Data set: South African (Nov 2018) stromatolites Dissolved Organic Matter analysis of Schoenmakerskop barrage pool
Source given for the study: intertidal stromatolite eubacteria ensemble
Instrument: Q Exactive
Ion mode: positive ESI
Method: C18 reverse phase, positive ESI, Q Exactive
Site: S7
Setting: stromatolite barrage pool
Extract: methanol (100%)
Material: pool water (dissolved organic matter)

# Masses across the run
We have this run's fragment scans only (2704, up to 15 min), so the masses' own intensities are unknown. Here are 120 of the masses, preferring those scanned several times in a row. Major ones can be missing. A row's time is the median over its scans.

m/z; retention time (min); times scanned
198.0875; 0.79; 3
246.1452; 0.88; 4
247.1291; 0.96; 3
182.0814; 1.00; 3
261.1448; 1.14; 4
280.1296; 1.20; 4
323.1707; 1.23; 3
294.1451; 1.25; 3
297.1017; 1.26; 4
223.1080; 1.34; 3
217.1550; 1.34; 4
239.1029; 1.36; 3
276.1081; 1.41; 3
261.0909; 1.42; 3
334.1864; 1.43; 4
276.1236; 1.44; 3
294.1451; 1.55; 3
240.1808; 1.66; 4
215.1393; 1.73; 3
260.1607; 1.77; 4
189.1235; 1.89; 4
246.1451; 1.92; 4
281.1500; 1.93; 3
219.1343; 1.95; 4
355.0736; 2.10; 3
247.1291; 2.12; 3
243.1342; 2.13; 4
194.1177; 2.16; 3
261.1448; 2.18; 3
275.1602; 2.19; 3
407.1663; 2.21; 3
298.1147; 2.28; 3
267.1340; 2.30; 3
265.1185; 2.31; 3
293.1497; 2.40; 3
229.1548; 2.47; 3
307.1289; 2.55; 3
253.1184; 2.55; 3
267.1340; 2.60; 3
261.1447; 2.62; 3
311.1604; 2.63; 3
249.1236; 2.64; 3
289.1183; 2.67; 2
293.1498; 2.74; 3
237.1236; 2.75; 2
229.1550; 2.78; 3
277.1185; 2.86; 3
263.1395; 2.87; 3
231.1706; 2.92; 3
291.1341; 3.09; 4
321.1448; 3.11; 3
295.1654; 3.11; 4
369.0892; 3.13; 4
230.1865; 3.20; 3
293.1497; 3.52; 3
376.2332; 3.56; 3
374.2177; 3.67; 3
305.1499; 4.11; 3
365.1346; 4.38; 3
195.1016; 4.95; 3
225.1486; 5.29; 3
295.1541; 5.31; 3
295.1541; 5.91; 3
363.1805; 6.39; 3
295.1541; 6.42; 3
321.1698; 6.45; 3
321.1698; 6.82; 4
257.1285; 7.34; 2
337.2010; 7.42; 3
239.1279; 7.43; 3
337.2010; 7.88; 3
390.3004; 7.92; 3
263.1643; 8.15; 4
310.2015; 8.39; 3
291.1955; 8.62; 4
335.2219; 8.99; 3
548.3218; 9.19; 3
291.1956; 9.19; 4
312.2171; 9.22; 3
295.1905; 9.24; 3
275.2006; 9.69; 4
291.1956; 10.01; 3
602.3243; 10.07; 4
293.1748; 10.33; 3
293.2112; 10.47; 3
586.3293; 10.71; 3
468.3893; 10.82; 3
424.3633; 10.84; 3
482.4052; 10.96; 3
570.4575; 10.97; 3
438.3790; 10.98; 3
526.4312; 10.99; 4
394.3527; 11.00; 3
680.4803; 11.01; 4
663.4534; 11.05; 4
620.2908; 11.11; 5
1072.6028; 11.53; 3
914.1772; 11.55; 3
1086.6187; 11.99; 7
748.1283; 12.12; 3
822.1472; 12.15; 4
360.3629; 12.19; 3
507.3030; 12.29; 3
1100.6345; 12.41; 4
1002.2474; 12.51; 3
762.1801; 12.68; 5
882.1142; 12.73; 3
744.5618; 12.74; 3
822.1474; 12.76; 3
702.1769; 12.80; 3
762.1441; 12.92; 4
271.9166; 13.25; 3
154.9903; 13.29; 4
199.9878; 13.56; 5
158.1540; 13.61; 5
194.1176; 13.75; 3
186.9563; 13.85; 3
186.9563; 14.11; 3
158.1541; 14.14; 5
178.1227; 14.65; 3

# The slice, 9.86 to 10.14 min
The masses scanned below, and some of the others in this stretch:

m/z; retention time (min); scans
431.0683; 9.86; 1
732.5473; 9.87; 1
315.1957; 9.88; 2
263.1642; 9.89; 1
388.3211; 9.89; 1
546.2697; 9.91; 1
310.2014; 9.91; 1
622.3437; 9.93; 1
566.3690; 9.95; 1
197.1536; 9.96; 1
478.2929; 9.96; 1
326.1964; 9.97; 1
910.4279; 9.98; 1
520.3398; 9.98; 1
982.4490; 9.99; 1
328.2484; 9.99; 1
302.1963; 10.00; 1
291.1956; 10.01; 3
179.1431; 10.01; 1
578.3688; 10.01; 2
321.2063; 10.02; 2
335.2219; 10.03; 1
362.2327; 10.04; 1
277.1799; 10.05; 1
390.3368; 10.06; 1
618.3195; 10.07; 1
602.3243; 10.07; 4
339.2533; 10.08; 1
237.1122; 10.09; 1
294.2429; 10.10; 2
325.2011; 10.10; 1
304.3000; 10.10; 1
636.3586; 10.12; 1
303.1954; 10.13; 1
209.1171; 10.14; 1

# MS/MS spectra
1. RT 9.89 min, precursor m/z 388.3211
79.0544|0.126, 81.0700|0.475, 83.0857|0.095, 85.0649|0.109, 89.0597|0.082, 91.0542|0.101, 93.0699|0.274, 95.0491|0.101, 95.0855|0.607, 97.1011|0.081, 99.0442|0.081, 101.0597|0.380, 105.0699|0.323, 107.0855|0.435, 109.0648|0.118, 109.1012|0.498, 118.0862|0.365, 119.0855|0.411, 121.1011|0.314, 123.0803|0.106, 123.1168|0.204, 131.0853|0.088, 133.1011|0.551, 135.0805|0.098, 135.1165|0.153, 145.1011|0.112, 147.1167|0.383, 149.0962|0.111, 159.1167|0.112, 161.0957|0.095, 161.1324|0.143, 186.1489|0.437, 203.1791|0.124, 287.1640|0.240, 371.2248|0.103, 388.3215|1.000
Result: Ion formula C25H42NO2+; adduct and structure open. Confidence 1.00.
Fragment ions:
79.0544: C6H7+
81.0700: C6H9+
83.0857: C6H11+
85.0649: C5H9O+
91.0542: C7H7+
93.0699: C7H9+
95.0491: C6H7O+
95.0855: C7H11+
97.1011: C7H13+
99.0442: C5H7O2+
101.0597: C5H9O2+
105.0699: C8H9+
107.0855: C8H11+
109.0648: C7H9O+
109.1012: C8H13+
118.0862: C5H12NO2+
119.0855: C9H11+
123.0803: C8H11O+
123.1168: C9H15+
131.0853: C10H11+
133.1011: C10H13+
135.0805: C9H11O+
135.1165: C10H15+
145.1011: C11H13+
147.1167: C11H15+
149.0962: C10H13O+
159.1167: C12H15+
161.0957: C11H13O+
161.1324: C12H17+
186.1489: C10H20NO2+
203.1791: C15H23+ loss of C10H19NO2
388.3215: C25H42NO2+ precursor

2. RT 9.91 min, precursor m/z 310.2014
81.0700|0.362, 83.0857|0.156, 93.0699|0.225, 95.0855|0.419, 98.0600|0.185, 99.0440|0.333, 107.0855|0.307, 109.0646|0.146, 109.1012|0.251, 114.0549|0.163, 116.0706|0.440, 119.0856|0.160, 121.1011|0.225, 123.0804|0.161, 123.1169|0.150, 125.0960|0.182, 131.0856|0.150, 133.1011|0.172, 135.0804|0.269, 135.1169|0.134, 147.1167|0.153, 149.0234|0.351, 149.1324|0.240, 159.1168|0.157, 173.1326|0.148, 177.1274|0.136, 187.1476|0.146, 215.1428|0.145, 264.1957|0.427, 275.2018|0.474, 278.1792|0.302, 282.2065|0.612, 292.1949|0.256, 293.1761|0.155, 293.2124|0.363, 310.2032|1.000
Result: Neutral losses: CO to 282.2065, CH2O2 to 264.1957. Low-mass fragments fit 173.1326 C13H17+, 159.1168 C12H15+, 149.1324 C11H17+, 147.1167 C11H15+, 135.1169 C10H15+, 135.0804 C9H11O+, 133.1011 C10H13+, 131.0856 C10H11+, 125.0960 C8H13O+, 123.1169 C9H15+, 123.0804 C8H11O+, 119.0856 C9H11+, 116.0706 C5H10NO2+, 114.0549 C5H8NO2+, 109.1012 C8H13+, 109.0646 C7H9O+, 107.0855 C8H11+, 99.0440 C5H7O2+, 98.0600 C5H8NO+, 95.0855 C7H11+, 93.0699 C7H9+, 83.0857 C6H11+, 81.0700 C6H9+. No confident formula. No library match.

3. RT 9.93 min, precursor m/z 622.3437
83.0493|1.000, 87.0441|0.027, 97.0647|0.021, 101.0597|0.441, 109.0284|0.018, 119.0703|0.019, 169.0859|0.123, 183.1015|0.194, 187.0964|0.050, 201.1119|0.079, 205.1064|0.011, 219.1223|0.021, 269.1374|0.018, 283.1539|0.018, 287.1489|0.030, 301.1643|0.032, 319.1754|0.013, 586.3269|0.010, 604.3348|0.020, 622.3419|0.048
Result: Ion C29H52NO13+, likely [M+NH4]+ of C29H48O13; structure open. Confidence 0.98. Likely class: Carboxylic acids and derivatives.
Fragment ions:
83.0493: C5H7O+
101.0597: C5H9O2+
169.0859: C9H13O3+
183.1015: C10H15O3+
187.0964: C9H15O4+
201.1119: C10H17O4+
622.3419: C29H52NO13+ precursor

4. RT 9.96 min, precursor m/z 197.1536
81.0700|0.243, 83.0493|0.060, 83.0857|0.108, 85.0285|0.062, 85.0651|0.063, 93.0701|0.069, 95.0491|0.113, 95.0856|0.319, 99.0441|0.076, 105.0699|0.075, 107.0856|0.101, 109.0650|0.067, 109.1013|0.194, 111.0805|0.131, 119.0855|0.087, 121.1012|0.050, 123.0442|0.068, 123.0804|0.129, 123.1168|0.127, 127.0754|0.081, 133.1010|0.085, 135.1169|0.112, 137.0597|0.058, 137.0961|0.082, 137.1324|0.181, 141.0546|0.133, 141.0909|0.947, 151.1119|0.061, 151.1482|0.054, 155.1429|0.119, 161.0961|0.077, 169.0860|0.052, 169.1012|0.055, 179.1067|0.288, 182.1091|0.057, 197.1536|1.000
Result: Ion C12H21O2+, likely [M+H]+ of C12H20O2; structure open. Confidence 0.88.
Fragment ions:
81.0700: C6H9+ loss of C6H12O2
83.0493: C5H7O+ loss of C7H14O
83.0857: C6H11+ loss of C6H10O2
85.0285: C4H5O2+ loss of C8H16
85.0651: C5H9O+ loss of C7H12O
93.0701: C7H9+ loss of C5H12O2
95.0491: C6H7O+ loss of C6H14O
95.0856: C7H11+ loss of C5H10O2
99.0441: C5H7O2+ loss of C7H14
105.0699: C8H9+
107.0856: C8H11+ loss of C4H10O2
109.0650: C7H9O+ loss of C5H12O
109.1013: C8H13+ loss of C4H8O2
111.0805: C7H11O+ loss of C5H10O
119.0855: C9H11+
123.0804: C8H11O+ loss of C4H10O
123.1168: C9H15+ loss of C3H6O2
127.0754: C7H11O2+ loss of C5H10
133.1010: C10H13+
135.1169: C10H15+ loss of C2H6O2
137.0961: C9H13O+ loss of C3H8O
137.1324: C10H17+ loss of C2H4O2
141.0909: C8H13O2+ loss of C4H8
151.1119: C10H15O+ loss of C2H6O
151.1482: C11H19+ loss of CH2O2
155.1429: C10H19O+ loss of C2H2O
197.1536: C12H21O2+ precursor

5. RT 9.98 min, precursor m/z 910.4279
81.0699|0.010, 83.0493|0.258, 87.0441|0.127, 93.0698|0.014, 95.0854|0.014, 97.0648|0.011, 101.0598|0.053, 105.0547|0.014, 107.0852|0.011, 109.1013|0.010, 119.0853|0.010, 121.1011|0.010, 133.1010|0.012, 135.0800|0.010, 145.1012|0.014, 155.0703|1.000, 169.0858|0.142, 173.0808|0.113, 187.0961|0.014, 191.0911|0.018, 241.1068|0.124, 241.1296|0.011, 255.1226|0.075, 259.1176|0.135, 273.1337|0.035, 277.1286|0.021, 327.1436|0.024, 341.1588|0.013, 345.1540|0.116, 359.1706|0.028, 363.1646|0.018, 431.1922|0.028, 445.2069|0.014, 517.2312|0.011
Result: Best ion formula, uncertain: C41H68NO21+. Confidence 0.53.
Fragment ions:
83.0493: C5H7O+
87.0441: C4H7O2+
101.0598: C5H9O2+
155.0703: C8H11O3+
169.0858: C9H13O3+
173.0808: C8H13O4+
241.1068: C12H17O5+
255.1226: C13H19O5+
259.1176: C12H19O6+
345.1540: C16H25O8+

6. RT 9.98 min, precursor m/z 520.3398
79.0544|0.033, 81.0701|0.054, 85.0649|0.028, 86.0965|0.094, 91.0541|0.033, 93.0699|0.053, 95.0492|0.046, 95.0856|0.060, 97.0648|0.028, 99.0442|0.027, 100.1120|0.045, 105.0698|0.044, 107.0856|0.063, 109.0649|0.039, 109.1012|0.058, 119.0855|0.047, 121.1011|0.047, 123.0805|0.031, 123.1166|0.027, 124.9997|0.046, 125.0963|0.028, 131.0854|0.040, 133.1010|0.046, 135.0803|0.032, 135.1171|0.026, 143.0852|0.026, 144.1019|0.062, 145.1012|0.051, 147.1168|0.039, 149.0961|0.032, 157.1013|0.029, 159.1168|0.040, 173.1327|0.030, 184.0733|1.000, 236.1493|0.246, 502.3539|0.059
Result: A weak lead: LPC 18:2, C26H50NO7P, [M+H]+. Confidence 0.55.
Fragment ions:
81.0701: C6H9+
86.0965: C5H12N+
93.0699: C7H9+
95.0492: C6H7O+
95.0856: C7H11+
100.1120: C6H14N+
105.0698: C8H9+
107.0856: C8H11+
109.1012: C8H13+
119.0855: C9H11+
124.9997: C2H6O4P+
131.0854: C10H11+
133.1010: C10H13+
144.1019: C7H14NO2+
145.1012: C11H13+
184.0733: C5H15NO4P+

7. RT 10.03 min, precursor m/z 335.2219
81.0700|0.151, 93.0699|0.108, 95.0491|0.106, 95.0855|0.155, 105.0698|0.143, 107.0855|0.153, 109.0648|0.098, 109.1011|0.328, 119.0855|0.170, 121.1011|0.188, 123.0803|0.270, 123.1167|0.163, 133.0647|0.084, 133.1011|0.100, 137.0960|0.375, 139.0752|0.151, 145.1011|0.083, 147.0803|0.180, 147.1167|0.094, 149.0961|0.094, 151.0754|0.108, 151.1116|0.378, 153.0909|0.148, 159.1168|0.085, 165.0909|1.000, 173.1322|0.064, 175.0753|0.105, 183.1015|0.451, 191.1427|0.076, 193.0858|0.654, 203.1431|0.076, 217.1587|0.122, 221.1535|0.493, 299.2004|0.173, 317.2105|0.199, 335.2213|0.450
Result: Ion formula C20H31O4+; adduct and structure open. Confidence 0.99.
Fragment ions:
81.0700: C6H9+
93.0699: C7H9+
95.0491: C6H7O+
95.0855: C7H11+
105.0698: C8H9+
107.0855: C8H11+
109.0648: C7H9O+
109.1011: C8H13+
119.0855: C9H11+
123.0803: C8H11O+
123.1167: C9H15+
133.0647: C9H9O+
133.1011: C10H13+
137.0960: C9H13O+ loss of C11H18O3
139.0752: C8H11O2+ loss of C12H20O2
145.1011: C11H13+ loss of C9H18O4
147.0803: C10H11O+ loss of C10H20O3
147.1167: C11H15+ loss of C9H16O4
149.0961: C10H13O+ loss of C10H18O3
151.0754: C9H11O2+ loss of C11H20O2
151.1116: C10H15O+ loss of C10H16O3
153.0909: C9H13O2+ loss of C11H18O2
159.1168: C12H15+ loss of C8H16O4
165.0909: C10H13O2+ loss of C10H18O2
173.1322: C13H17+ loss of C7H14O4
175.0753: C11H11O2+ loss of C9H20O2
183.1015: C10H15O3+ loss of C10H16O
191.1427: C13H19O+ loss of C7H12O3
193.0858: C11H13O3+ loss of C9H18O
203.1431: C14H19O+ loss of C6H12O3
217.1587: C15H21O+ loss of C5H10O3
221.1535: C14H21O2+ loss of C6H10O2
299.2004: C20H27O2+ loss of 2 H2O
317.2105: C20H29O3+ loss of H2O
335.2213: C20H31O4+ precursor

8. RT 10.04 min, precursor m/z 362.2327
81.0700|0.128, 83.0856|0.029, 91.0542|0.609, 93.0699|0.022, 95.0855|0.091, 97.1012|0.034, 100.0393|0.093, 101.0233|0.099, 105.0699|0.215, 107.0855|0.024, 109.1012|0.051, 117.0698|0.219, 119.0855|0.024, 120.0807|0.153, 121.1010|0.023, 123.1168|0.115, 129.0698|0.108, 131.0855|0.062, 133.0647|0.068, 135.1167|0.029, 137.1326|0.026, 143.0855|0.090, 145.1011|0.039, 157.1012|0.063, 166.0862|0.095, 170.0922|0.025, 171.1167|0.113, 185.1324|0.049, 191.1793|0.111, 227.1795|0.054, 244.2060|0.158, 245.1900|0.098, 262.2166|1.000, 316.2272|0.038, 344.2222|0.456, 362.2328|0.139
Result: Ion C21H32NO4+, likely [M+H]+ of C21H31NO4; structure open. Confidence 0.97. Likely class: Fatty Acyls.
Fragment ions:
81.0700: C6H9+
91.0542: C7H7+
95.0855: C7H11+
100.0393: C4H6NO2+
101.0233: C4H5O3+
105.0699: C8H9+
109.1012: C8H13+
117.0698: C9H9+
120.0807: C8H10N+
123.1168: C9H15+
129.0698: C10H9+
131.0855: C10H11+
133.0647: C9H9O+
143.0855: C11H11+
157.1012: C12H13+
166.0862: C9H12NO2+ loss of C12H20O2
171.1167: C13H15+ loss of C8H17NO4
185.1324: C14H17+ loss of C7H15NO4
191.1793: C14H23+ loss of C7H9NO4
227.1795: C17H23+ loss of C4H9NO4
244.2060: C17H26N+ loss of C4H6O4
245.1900: C17H25O+ loss of C4H7NO3
262.2166: C17H28NO+ loss of C4H4O3
344.2222: C21H30NO3+ loss of H2O
362.2328: C21H32NO4+ precursor

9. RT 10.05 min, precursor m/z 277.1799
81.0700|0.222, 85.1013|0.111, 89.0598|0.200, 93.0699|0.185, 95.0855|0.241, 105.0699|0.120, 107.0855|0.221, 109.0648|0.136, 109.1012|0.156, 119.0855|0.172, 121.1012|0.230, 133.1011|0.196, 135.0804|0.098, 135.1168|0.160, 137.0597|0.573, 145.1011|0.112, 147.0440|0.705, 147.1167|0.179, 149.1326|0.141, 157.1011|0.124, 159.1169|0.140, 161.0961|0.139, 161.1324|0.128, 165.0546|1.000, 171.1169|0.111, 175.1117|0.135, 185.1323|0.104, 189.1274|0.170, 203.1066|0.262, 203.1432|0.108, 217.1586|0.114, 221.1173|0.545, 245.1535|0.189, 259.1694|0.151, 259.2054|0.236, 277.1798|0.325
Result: Ion formula C17H25O3+; adduct and structure open. Confidence 0.99.
Fragment ions:
81.0700: C6H9+ loss of C11H16O3
85.1013: C6H13+ loss of C11H12O3
93.0699: C7H9+ loss of C10H16O3
95.0855: C7H11+ loss of C10H14O3
105.0699: C8H9+ loss of C9H16O3
107.0855: C8H11+ loss of C9H14O3
109.0648: C7H9O+ loss of C10H16O2
109.1012: C8H13+ loss of C9H12O3
119.0855: C9H11+ loss of C8H14O3
133.1011: C10H13+ loss of C7H12O3
135.0804: C9H11O+ loss of C8H14O2
135.1168: C10H15+ loss of C7H10O3
137.0597: C8H9O2+ loss of C9H16O
145.1011: C11H13+ loss of C6H12O3
147.0440: C9H7O2+ loss of C8H18O
147.1167: C11H15+ loss of C6H10O3
149.1326: C11H17+ loss of C6H8O3
157.1011: C12H13+ loss of C5H12O3
159.1169: C12H15+ loss of C5H10O3
161.0961: C11H13O+ loss of C6H12O2
161.1324: C12H17+ loss of C5H8O3
165.0546: C9H9O3+ loss of C8H16
171.1169: C13H15+ loss of C4H10O3
175.1117: C12H15O+ loss of C5H10O2
185.1323: C14H17+ loss of C3H8O3
189.1274: C13H17O+ loss of C4H8O2
203.1066: C13H15O2+ loss of C4H10O
203.1432: C14H19O+ loss of C3H6O2
217.1586: C15H21O+ loss of C2H4O2
221.1173: C13H17O3+ loss of C4H8
245.1535: C16H21O2+ loss of CH4O
259.1694: C17H23O2+ loss of H2O
277.1798: C17H25O3+ precursor

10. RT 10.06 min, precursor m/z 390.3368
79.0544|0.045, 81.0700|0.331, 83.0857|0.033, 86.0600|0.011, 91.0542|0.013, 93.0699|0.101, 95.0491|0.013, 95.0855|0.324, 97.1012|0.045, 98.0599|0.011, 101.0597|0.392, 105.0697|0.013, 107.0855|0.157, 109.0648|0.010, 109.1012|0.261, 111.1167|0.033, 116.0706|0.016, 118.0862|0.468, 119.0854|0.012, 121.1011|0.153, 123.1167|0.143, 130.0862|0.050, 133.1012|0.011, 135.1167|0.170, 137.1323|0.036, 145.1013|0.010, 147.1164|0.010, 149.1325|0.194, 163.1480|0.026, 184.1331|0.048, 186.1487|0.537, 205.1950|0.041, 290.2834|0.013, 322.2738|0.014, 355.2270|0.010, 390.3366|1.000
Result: Ion C25H44NO2+, likely [M+H]+ of C25H43NO2; structure open. Confidence 0.90.
Fragment ions:
79.0544: C6H7+
81.0700: C6H9+
83.0857: C6H11+
93.0699: C7H9+
95.0855: C7H11+
97.1012: C7H13+
101.0597: C5H9O2+
107.0855: C8H11+
109.1012: C8H13+
111.1167: C8H15+
118.0862: C5H12NO2+
123.1167: C9H15+
130.0862: C6H12NO2+
135.1167: C10H15+
137.1323: C10H17+
149.1325: C11H17+
163.1480: C12H19+
184.1331: C10H18NO2+
186.1487: C10H20NO2+
205.1950: C15H25+ loss of C10H19NO2
390.3366: C25H44NO2+ precursor

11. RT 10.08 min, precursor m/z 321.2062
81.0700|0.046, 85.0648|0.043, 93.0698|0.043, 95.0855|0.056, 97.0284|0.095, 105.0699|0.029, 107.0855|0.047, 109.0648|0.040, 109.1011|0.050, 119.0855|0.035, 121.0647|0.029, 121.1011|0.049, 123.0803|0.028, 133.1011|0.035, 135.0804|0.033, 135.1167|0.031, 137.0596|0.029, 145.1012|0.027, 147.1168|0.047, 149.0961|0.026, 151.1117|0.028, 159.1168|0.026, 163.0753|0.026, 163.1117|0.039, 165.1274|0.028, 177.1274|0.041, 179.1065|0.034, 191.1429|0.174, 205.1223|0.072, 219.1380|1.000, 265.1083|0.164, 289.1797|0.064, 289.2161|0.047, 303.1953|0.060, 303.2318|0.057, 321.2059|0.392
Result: Ion C19H29O4+, likely [M+H]+ of C19H28O4; structure open. Confidence 0.71.
Fragment ions:
81.0700: C6H9+
85.0648: C5H9O+
93.0698: C7H9+
95.0855: C7H11+
97.0284: C5H5O2+
107.0855: C8H11+
109.0648: C7H9O+
109.1011: C8H13+
147.1168: C11H15+ loss of C8H14O4
177.1274: C12H17O+ loss of C7H12O3
191.1429: C13H19O+ loss of C6H10O3
205.1223: C13H17O2+ loss of C6H12O2
219.1380: C14H19O2+ loss of C5H10O2
289.1797: C18H25O3+ loss of CH4O
303.1953: C19H27O3+ loss of H2O
321.2059: C19H29O4+ precursor

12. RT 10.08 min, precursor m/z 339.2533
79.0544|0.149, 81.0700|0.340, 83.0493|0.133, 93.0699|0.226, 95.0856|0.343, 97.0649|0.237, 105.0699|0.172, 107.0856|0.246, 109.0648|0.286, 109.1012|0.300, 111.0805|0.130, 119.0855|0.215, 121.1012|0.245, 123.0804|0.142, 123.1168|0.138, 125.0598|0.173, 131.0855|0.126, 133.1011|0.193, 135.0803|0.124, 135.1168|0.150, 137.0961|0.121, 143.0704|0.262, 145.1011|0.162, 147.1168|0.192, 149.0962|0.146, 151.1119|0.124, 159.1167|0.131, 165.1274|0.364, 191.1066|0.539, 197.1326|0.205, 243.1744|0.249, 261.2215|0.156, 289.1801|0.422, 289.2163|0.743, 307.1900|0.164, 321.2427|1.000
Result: Ion formula C20H35O4+; adduct and structure open. Confidence 1.00.
Fragment ions:
79.0544: C6H7+
81.0700: C6H9+
83.0493: C5H7O+
93.0699: C7H9+
95.0856: C7H11+
97.0649: C6H9O+
105.0699: C8H9+
107.0856: C8H11+
109.0648: C7H9O+
109.1012: C8H13+
111.0805: C7H11O+
119.0855: C9H11+
123.0804: C8H11O+
123.1168: C9H15+
125.0598: C7H9O2+
131.0855: C10H11+
133.1011: C10H13+
135.0803: C9H11O+
135.1168: C10H15+
137.0961: C9H13O+
143.0704: C7H11O3+ loss of C13H24O
145.1011: C11H13+
147.1168: C11H15+ loss of C9H20O4
149.0962: C10H13O+ loss of C10H22O3
151.1119: C10H15O+ loss of C10H20O3
159.1167: C12H15+
165.1274: C11H17O+ loss of C9H18O3
243.1744: C17H23O+
261.2215: C18H29O+ loss of C2H6O3
289.2163: C19H29O2+
321.2427: C20H33O3+ loss of H2O

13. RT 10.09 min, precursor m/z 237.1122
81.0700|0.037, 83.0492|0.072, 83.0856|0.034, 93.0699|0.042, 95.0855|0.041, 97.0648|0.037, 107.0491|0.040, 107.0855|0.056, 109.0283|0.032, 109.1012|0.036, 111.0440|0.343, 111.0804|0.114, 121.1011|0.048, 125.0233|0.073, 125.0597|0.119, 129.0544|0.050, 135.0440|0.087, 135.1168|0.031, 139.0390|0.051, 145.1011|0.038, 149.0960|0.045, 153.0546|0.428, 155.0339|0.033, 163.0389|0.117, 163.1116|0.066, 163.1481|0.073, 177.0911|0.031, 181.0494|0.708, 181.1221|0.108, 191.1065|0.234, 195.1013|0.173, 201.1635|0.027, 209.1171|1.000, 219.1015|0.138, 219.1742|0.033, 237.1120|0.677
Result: Ion formula C13H17O4+; adduct and structure open. Confidence 0.99.
Fragment ions:
83.0492: C5H7O+ loss of C8H10O3
93.0699: C7H9+ loss of C6H8O4
95.0855: C7H11+ loss of C6H6O4
107.0855: C8H11+ loss of C5H6O4
111.0440: C6H7O2+ loss of C7H10O2
111.0804: C7H11O+ loss of C6H6O3
125.0233: C6H5O3+ loss of C7H12O
125.0597: C7H9O2+ loss of C6H8O2
129.0544: C6H9O3+ loss of C7H8O
135.0440: C8H7O2+ loss of C5H10O2
139.0390: C7H7O3+ loss of C6H10O
149.0960: C10H13O+ loss of C3H4O3
153.0546: C8H9O3+ loss of C5H8O
163.0389: C9H7O3+ loss of C4H10O
163.1116: C11H15O+ loss of C2H2O3
181.0494: C9H9O4+ loss of C4H8
181.1221: C11H17O2+ loss of C2O2
191.1065: C12H15O2+ loss of CH2O2
195.1013: C11H15O3+ loss of C2H2O
209.1171: C12H17O3+ loss of CO
219.1015: C13H15O3+ loss of H2O
237.1120: C13H17O4+ precursor

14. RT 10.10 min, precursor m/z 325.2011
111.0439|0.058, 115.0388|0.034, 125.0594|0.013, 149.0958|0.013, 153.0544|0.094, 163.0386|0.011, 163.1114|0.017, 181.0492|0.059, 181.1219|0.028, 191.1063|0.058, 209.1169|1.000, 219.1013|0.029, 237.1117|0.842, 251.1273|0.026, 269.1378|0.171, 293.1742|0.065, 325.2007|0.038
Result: Ion C18H29O5+, likely [M+H]+ of C18H28O5; structure open. Confidence 0.84.
Fragment ions:
111.0439: C6H7O2+
153.0544: C8H9O3+ loss of C10H20O2
181.0492: C9H9O4+ loss of C9H20O
191.1063: C12H15O2+ loss of C6H14O3
209.1169: C12H17O3+ loss of C6H12O2
237.1117: C13H17O4+ loss of C5H12O
269.1378: C14H21O5+ loss of C4H8
293.1742: C17H25O4+ loss of CH4O
325.2007: C18H29O5+ precursor

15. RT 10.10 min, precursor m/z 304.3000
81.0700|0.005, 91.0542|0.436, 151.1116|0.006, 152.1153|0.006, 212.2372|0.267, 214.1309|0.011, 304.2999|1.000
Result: [M]+ of C21H38N: Benzododecinium, CCCCCCCCCCCC[N+](C)(C)Cc1ccccc1, or an isomer much like it. Confidence 0.97. Likely class: Benzene and substituted derivatives.
Fragment ions:
91.0542: C7H7+
212.2372: C14H30N+ loss of C7H8
304.2999: C21H38N+ precursor

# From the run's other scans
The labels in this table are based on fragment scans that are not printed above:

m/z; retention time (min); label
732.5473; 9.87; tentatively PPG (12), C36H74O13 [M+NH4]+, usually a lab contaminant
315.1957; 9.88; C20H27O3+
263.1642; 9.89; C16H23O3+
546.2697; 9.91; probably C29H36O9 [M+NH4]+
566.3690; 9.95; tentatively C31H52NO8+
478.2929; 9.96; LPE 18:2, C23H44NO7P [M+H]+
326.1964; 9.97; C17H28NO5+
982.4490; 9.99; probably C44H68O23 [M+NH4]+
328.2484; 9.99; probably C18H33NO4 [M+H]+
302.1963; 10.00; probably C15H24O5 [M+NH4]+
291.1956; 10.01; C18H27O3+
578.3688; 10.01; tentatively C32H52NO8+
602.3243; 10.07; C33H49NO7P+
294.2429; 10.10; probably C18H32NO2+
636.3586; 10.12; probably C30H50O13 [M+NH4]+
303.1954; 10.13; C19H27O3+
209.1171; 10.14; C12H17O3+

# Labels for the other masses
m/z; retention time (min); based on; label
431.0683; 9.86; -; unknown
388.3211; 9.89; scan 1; C25H42NO2+
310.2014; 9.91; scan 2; unknown
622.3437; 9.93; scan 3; probably C29H48O13 [M+NH4]+
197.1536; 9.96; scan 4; probably C12H20O2 [M+H]+
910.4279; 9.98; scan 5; tentatively C41H68NO21+
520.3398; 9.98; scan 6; tentatively LPC 18:2, C26H50NO7P [M+H]+
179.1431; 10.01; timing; probably [M+H-H2O]+ of the molecule that gives 197.1536 (C12H20O2)
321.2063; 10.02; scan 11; probably C19H28O4 [M+H]+
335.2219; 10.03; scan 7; C20H31O4+
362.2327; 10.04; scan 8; probably C21H31NO4 [M+H]+
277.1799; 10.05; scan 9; C17H25O3+
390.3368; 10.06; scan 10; probably C25H43NO2 [M+H]+
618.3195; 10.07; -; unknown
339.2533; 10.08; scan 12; C20H35O4+
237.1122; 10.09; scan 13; C13H17O4+
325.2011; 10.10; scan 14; probably C18H28O5 [M+H]+
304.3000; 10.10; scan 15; Benzododecinium or an isomer, C21H38N [M]+, usually a lab contaminant

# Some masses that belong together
- At 9.96 min, 2 masses probably come from one molecule, C12H20O2: 197.1536 [M+H]+ and 179.1431 [M+H-H2O]+.